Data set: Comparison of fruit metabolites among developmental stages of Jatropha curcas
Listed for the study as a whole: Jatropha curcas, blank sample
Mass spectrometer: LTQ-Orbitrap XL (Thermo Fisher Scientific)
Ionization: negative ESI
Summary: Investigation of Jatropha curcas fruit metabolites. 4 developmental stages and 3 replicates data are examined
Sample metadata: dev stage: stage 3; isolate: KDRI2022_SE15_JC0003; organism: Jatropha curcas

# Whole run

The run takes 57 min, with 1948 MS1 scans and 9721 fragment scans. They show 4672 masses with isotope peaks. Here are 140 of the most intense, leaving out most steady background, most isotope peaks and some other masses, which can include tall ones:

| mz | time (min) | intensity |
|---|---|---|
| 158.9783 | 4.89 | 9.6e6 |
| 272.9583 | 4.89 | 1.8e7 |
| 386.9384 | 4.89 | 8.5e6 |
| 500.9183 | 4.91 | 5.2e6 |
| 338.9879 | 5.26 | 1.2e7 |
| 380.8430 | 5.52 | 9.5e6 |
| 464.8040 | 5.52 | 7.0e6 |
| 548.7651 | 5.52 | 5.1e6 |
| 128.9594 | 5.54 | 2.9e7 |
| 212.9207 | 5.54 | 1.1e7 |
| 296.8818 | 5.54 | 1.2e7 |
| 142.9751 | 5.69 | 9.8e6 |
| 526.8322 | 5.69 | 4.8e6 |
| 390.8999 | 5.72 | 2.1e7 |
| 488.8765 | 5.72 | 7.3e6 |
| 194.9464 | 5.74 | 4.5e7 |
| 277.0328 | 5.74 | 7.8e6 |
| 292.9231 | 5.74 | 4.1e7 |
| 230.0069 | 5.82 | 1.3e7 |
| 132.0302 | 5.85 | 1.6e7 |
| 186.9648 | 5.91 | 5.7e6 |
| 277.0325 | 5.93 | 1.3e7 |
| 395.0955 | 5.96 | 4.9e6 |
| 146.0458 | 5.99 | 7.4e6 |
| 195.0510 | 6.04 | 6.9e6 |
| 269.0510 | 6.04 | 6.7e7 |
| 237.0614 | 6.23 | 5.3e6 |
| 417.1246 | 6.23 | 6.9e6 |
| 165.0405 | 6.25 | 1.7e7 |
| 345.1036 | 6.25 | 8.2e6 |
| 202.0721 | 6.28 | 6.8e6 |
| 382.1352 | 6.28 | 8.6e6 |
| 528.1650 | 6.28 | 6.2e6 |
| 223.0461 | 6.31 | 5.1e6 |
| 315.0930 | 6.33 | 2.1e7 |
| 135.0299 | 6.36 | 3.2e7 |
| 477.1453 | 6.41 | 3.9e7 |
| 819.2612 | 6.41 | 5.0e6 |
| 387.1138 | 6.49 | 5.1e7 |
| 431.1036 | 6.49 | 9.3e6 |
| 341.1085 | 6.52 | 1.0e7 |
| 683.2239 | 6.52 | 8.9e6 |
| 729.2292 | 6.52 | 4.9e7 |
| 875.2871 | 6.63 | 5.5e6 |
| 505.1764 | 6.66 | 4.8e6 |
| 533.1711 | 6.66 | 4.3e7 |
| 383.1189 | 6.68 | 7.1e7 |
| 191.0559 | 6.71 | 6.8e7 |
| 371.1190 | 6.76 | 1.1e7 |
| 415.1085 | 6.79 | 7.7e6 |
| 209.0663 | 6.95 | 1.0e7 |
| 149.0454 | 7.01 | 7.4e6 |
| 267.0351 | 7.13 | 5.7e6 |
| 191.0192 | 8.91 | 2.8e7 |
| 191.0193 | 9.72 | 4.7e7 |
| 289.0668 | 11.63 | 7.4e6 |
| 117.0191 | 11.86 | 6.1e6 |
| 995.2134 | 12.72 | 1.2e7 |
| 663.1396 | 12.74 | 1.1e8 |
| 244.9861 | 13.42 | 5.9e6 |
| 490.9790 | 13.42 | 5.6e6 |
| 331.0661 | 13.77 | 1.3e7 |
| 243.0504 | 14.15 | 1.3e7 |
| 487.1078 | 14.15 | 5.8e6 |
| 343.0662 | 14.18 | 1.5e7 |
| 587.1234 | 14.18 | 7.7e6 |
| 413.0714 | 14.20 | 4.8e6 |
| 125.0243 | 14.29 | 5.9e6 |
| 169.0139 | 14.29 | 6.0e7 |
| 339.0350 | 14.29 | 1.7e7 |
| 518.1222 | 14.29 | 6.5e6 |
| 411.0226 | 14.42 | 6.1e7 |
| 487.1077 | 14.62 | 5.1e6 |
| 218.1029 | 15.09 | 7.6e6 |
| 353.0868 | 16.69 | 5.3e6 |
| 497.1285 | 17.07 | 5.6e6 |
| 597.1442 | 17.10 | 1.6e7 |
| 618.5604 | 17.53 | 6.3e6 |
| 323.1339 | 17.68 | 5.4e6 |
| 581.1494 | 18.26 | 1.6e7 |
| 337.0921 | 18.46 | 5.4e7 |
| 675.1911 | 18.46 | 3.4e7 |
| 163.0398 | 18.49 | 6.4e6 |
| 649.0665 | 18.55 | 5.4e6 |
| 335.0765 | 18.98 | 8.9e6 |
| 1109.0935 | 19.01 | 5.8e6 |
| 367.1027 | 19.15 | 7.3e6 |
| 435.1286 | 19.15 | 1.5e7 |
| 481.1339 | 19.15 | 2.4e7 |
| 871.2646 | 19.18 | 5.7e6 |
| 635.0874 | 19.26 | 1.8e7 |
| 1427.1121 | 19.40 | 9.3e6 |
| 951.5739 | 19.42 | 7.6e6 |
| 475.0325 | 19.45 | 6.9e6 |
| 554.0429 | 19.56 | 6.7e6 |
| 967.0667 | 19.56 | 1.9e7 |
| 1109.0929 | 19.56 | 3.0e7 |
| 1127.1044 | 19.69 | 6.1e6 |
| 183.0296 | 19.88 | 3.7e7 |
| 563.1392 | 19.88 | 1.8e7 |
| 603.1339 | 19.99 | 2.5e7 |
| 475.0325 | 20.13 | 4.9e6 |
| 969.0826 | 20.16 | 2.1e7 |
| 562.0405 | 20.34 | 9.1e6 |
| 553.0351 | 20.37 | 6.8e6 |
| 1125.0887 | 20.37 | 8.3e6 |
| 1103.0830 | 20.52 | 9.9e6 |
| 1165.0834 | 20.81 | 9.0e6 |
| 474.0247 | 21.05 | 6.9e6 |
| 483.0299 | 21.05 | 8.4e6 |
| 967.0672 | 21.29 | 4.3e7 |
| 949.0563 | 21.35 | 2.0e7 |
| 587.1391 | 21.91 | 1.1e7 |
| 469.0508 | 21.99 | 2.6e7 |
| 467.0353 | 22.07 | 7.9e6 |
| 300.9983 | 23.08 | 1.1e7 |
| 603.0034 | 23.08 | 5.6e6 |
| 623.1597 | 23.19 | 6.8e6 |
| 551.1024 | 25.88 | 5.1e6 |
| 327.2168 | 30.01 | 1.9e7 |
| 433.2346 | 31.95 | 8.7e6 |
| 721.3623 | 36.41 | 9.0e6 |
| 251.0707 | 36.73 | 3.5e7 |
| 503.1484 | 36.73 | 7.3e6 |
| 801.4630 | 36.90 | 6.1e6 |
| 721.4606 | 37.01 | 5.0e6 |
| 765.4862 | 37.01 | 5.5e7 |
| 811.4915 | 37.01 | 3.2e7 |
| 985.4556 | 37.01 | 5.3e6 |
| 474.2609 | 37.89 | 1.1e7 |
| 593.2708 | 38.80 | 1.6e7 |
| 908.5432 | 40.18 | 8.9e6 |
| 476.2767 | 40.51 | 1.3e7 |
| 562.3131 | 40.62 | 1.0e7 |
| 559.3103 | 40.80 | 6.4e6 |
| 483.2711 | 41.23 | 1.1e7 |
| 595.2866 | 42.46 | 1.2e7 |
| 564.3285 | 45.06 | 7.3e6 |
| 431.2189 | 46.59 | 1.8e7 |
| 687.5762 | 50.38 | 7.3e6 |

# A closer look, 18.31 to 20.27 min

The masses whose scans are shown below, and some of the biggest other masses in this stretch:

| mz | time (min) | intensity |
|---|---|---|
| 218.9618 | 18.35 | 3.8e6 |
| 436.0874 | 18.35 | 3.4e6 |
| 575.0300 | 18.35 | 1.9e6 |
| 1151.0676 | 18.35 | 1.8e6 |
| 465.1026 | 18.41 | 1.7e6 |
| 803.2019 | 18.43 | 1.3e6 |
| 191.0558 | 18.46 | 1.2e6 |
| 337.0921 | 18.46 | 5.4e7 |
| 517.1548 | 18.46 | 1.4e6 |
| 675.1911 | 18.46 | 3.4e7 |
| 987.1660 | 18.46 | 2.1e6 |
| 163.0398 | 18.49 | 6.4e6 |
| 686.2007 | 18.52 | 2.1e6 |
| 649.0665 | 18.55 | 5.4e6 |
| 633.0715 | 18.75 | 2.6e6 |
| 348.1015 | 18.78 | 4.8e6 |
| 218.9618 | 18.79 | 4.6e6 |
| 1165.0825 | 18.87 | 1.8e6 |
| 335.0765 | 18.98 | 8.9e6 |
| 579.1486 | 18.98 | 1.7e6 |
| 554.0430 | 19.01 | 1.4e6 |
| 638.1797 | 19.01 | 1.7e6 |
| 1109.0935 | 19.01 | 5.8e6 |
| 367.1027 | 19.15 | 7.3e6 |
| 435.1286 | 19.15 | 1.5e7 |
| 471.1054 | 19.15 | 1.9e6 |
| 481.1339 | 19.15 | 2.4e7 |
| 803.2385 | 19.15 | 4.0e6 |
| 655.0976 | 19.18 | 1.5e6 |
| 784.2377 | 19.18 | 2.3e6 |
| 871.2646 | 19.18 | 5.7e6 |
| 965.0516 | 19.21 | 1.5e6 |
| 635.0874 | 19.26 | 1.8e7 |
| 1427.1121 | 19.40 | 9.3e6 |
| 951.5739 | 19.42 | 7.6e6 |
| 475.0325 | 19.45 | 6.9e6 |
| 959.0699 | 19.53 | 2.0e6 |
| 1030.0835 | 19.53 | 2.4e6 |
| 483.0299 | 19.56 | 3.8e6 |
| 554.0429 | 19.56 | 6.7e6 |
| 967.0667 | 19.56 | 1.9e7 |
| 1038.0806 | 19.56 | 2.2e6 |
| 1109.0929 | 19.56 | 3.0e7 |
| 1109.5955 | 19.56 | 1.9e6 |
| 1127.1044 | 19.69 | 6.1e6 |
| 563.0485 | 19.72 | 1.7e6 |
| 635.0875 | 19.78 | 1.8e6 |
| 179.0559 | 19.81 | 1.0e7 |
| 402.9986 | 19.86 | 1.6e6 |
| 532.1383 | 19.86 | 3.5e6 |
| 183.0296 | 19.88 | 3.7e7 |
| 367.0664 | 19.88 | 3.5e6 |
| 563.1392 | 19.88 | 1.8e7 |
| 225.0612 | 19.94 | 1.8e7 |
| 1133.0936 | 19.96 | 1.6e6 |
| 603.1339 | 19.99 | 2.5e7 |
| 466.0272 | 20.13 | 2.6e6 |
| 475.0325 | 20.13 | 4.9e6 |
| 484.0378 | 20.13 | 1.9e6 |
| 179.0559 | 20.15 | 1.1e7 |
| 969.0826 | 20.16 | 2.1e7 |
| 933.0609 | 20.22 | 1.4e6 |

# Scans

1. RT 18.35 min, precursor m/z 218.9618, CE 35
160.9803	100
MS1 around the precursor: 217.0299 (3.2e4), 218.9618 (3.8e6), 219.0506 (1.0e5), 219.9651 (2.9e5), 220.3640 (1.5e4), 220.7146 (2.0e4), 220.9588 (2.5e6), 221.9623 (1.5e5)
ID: Tentative composition C8H5Cl2O3-. Much of the strong signal is not assigned to this ion.

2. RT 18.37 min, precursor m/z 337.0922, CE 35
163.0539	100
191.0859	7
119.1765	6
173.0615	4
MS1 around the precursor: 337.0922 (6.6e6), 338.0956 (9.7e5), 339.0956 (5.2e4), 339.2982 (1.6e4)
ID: [M-H]- of C16H18O8; a weak lead is O=C(C=Cc1ccc(O)cc1)OC1CC(O)(C(=O)O)CC(O)C1O or something close to it. A better scan would help confirm this.
Ranked candidates for C16H18O8 [M-H]-: O=C(C=Cc1ccc(O)cc1)OC1CC(O)(C(=O)O)CC(O)C1O 0.29; something else 0.71
Annotated peaks: m/z 191.0859 C15H11-; m/z 173.0615 C11H9O2-; m/z 163.0539 C13H7-

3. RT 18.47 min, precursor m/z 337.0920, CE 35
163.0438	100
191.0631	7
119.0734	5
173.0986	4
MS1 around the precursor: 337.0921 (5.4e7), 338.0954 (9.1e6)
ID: The ion is C16H17O8-. A better scan would help confirm this. Much of the strong signal is not assigned to this ion.

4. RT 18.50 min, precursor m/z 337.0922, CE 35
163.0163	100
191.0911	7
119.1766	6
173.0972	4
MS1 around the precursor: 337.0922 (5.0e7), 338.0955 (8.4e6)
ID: The ion is C16H17O8-. A better scan would help confirm this. Much of the strong signal is not assigned to this ion.

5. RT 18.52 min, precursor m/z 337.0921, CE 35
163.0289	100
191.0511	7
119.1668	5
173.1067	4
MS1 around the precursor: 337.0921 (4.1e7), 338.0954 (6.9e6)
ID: The ion is C16H17O8-. A better scan would help confirm this. Much of the strong signal is not assigned to this ion.

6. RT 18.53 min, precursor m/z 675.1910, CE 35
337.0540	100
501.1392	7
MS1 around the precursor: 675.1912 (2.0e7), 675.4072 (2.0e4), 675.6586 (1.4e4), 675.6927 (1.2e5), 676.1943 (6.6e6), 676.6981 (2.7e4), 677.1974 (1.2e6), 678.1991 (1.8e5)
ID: Tentative composition C32H35O16-. This ion alone may not settle the call.
Annotated peaks: m/z 501.1392 C25H25O11-

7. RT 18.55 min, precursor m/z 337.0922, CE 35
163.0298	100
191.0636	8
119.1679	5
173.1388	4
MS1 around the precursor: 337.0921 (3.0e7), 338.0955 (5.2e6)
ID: The ion is C16H17O8-. A better scan would help confirm this. Much of the strong signal is not assigned to this ion.

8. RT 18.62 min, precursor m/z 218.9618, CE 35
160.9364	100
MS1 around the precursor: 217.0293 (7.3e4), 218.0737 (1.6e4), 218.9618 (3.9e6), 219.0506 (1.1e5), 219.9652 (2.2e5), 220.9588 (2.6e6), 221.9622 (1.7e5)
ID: Tentative composition C8H5Cl2O3-. Much of the strong signal is not assigned to this ion.

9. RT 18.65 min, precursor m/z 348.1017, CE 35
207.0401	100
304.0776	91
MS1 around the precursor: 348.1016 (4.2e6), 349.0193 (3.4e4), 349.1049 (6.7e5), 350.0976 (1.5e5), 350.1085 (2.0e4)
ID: [M-H]- of C16H19N3O4S; a weak lead is Ampicillin, CC1(C)SC2C(NC(=O)C(N)c3ccccc3)C(=O)N2C1C(=O)O or something close to it. A better scan would help confirm this.
Annotated peaks: m/z 304.0776 C14H14N3O3S-; m/z 207.0401 C9H7N2O4-

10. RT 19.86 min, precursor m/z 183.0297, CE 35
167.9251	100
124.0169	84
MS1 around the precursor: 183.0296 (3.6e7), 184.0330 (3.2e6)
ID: Tentative composition C8H7O5-. Much of the strong signal is not assigned to this ion.

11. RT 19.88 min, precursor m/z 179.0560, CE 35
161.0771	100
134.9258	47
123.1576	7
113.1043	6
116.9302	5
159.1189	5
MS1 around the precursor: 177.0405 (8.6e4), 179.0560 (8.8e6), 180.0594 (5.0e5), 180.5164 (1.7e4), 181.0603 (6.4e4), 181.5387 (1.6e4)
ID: Tentative composition C6H11O6-. This ion alone may not settle the call. Much of the strong signal is not assigned to this ion.

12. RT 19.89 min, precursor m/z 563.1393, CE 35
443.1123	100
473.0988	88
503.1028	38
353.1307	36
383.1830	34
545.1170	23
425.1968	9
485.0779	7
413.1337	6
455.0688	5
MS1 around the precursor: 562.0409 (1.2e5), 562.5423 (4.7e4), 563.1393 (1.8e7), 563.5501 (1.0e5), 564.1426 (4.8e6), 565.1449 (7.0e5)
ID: The ion is C26H27O14-. A better scan would help confirm this. Much of the strong signal is not assigned to this ion.

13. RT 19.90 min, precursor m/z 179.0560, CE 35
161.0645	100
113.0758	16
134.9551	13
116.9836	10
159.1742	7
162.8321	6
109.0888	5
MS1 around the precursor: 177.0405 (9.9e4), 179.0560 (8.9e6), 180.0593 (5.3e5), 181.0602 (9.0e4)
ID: Tentative composition C6H11O6-. Much of the strong signal is not assigned to this ion.

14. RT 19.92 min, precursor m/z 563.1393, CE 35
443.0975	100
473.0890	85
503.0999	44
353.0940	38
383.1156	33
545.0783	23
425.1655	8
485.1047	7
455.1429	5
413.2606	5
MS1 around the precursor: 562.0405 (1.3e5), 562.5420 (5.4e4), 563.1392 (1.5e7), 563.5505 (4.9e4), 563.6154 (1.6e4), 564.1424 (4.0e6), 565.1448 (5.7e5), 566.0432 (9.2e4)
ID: The ion is C26H27O14-. A better scan would help confirm this.
Annotated peaks: m/z 485.1047 C24H21O11-; m/z 443.0975 C22H19O10-; m/z 383.1156 C21H19O7-

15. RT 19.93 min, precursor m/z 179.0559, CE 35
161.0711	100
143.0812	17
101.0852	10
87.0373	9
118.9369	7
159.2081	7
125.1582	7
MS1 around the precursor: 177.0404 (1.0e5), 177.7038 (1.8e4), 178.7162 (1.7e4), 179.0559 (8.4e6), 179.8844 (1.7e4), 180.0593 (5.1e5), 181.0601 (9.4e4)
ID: Tentative composition C6H11O6-. This ion alone may not settle the call. Much of the strong signal is not assigned to this ion.

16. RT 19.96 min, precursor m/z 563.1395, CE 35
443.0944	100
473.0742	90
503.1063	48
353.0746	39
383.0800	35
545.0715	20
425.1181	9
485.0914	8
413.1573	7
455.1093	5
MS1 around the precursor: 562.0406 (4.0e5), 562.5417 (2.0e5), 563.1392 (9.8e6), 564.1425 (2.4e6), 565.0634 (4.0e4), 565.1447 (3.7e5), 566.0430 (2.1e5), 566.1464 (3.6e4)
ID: The ion is C26H27O14-. A better scan would help confirm this.
Annotated peaks: m/z 485.0914 C20H21O14-; m/z 473.0742 C22H17O12-; m/z 443.0944 C22H19O10-; m/z 413.1573 C23H25O7-; m/z 383.0800 C20H15O8-; m/z 353.0746 C12H17O12-

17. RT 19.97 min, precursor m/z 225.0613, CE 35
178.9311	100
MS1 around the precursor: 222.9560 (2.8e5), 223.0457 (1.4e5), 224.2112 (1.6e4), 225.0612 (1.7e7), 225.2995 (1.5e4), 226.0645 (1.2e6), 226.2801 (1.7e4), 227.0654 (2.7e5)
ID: Tentative composition C7H13O8-. A better scan would help confirm this. Much of the strong signal is not assigned to this ion.

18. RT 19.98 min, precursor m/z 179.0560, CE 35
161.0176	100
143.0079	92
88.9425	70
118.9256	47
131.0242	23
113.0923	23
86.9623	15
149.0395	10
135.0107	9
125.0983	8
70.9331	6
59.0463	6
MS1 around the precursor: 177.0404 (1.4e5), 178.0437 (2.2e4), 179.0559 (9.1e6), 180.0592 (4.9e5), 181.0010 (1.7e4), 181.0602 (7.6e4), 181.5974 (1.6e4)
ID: Tentative composition C6H11O6-. This ion alone may not settle the call. Much of the strong signal is not assigned to this ion.

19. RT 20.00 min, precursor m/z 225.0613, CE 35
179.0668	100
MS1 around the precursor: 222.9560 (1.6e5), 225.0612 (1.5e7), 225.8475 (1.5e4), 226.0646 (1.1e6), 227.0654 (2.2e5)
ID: Tentative composition C7H13O8-. A better scan would help confirm this. Much of the strong signal is not assigned to this ion.

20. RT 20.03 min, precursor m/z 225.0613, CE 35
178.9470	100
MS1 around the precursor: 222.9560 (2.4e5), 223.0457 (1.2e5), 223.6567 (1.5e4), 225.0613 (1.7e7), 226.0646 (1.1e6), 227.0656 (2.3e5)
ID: Tentative composition C7H13O8-. A better scan would help confirm this. Much of the strong signal is not assigned to this ion.

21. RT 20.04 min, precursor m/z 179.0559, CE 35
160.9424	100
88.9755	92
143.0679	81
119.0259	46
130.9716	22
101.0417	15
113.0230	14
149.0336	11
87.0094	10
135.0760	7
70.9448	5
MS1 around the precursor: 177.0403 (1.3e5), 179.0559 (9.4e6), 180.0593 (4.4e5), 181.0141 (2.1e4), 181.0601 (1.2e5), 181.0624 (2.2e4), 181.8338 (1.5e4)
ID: Tentative composition C6H11O6-. This ion alone may not settle the call. Much of the strong signal is not assigned to this ion.

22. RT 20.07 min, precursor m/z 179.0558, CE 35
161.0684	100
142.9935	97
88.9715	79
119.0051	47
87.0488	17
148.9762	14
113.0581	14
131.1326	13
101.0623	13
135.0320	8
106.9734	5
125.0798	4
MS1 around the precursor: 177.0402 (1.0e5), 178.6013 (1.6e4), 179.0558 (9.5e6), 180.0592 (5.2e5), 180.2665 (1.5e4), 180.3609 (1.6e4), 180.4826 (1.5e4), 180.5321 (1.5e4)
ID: Tentative composition C6H11O6-. This ion alone may not settle the call. Much of the strong signal is not assigned to this ion.

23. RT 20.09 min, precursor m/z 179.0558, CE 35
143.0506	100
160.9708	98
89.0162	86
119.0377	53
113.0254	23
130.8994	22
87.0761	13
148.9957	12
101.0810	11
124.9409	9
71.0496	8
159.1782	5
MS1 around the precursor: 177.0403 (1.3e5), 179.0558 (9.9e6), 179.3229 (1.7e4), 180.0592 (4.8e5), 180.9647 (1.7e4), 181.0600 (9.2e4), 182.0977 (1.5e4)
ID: Tentative composition C6H11O6-. This ion alone may not settle the call. Much of the strong signal is not assigned to this ion.

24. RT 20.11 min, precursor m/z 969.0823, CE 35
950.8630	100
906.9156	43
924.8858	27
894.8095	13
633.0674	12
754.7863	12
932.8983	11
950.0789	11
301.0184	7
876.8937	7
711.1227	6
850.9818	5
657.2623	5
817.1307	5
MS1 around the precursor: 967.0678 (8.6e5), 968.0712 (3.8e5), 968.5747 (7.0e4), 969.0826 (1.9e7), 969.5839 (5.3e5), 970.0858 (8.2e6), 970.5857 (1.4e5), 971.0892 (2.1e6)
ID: Tentative composition C41H29O28-. Much of the strong signal is not assigned to this ion.

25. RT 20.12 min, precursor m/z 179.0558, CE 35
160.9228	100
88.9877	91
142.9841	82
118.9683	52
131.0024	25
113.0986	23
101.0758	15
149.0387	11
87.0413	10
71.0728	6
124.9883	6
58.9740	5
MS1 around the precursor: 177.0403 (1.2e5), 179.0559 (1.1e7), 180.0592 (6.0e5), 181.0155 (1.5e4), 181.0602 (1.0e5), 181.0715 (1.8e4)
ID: Tentative composition C6H11O6-. This ion alone may not settle the call. Much of the strong signal is not assigned to this ion.

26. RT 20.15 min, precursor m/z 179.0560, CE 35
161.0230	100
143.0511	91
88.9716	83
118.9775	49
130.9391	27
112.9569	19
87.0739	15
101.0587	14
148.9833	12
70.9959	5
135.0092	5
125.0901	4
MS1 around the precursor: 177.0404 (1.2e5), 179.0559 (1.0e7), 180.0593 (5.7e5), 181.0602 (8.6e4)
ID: Tentative composition C6H11O6-. This ion alone may not settle the call. Much of the strong signal is not assigned to this ion.

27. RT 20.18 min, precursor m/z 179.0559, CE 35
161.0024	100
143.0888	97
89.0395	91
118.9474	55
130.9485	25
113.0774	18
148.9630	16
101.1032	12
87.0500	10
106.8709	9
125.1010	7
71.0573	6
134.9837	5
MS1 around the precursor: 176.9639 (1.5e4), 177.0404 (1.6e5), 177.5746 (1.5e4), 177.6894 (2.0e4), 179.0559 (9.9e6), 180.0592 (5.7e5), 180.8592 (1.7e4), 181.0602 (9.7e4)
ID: Tentative composition C6H11O6-. This ion alone may not settle the call. Much of the strong signal is not assigned to this ion.

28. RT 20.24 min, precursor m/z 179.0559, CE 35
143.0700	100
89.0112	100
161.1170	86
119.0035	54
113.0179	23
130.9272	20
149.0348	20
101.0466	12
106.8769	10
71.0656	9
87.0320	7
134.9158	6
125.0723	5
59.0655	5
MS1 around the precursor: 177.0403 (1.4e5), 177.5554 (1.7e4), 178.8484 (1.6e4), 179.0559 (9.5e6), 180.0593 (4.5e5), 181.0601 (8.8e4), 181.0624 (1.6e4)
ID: Tentative composition C6H11O6-. This ion alone may not settle the call. Much of the strong signal is not assigned to this ion.

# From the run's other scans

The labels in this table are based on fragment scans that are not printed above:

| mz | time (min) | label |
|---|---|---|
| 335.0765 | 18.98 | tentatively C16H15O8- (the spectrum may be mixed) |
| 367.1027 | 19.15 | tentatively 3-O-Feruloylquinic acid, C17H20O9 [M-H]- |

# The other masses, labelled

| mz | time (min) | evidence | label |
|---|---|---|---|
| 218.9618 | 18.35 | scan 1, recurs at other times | tentatively C8H5Cl2O3- (the spectrum may be mixed) (perhaps background, or a peak's tail) |
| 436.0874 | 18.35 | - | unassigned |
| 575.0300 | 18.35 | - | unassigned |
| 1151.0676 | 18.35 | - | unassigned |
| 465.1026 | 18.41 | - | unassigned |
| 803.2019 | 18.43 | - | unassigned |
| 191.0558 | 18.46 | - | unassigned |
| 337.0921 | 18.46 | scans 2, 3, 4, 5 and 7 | tentatively O=C(C=Cc1ccc(O)cc1)OC1CC(O)(C(=O)O)CC(O)C1O or an isomer, C16H18O8 [M-H]- |
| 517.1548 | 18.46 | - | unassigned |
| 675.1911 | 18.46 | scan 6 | tentatively C32H35O16- |
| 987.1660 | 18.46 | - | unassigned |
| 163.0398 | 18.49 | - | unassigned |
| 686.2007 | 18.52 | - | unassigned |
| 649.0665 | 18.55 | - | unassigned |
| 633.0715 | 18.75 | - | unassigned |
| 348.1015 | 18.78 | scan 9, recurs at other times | tentatively Ampicillin or an isomer, C16H19N3O4S [M-H]- (perhaps background, or a peak's tail) |
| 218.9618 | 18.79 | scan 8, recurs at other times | tentatively C8H5Cl2O3- (the spectrum may be mixed) (perhaps background, or a peak's tail) |
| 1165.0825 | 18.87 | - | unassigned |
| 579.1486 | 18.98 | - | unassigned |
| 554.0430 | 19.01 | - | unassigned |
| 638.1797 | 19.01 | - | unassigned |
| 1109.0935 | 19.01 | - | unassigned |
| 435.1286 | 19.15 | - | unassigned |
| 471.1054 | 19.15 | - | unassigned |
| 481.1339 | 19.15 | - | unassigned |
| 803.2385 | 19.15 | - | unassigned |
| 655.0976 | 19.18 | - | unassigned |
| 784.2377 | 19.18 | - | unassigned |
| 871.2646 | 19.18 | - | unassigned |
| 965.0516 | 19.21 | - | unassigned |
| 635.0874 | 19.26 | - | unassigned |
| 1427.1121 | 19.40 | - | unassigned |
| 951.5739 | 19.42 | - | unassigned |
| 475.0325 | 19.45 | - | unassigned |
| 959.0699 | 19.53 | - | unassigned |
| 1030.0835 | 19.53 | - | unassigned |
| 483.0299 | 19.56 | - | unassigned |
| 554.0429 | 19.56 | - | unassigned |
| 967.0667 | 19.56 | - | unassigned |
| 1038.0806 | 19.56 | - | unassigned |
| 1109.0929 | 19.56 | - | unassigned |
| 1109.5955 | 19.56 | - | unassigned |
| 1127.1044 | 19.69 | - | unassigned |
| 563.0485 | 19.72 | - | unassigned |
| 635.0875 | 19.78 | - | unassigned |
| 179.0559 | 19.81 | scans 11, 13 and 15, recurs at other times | tentatively C6H11O6- (the spectrum may be mixed) (perhaps background, or a peak's tail) |
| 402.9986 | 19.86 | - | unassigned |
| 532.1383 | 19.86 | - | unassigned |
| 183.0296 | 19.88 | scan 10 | tentatively C8H7O5- (the spectrum may be mixed) |
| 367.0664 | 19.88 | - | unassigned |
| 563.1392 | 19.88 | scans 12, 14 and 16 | probably C26H27O14- (the spectrum may be mixed) |
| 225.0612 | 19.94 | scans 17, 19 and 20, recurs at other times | tentatively C7H13O8- (the spectrum may be mixed) (perhaps background, or a peak's tail) |
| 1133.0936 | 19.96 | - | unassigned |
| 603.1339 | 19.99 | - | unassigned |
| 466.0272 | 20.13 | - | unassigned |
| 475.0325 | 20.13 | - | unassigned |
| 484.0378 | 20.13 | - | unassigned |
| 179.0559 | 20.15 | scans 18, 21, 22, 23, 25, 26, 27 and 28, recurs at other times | tentatively C6H11O6- (the spectrum may be mixed) (perhaps background, or a peak's tail) |
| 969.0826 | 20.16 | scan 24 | tentatively C41H29O28- (the spectrum may be mixed) |
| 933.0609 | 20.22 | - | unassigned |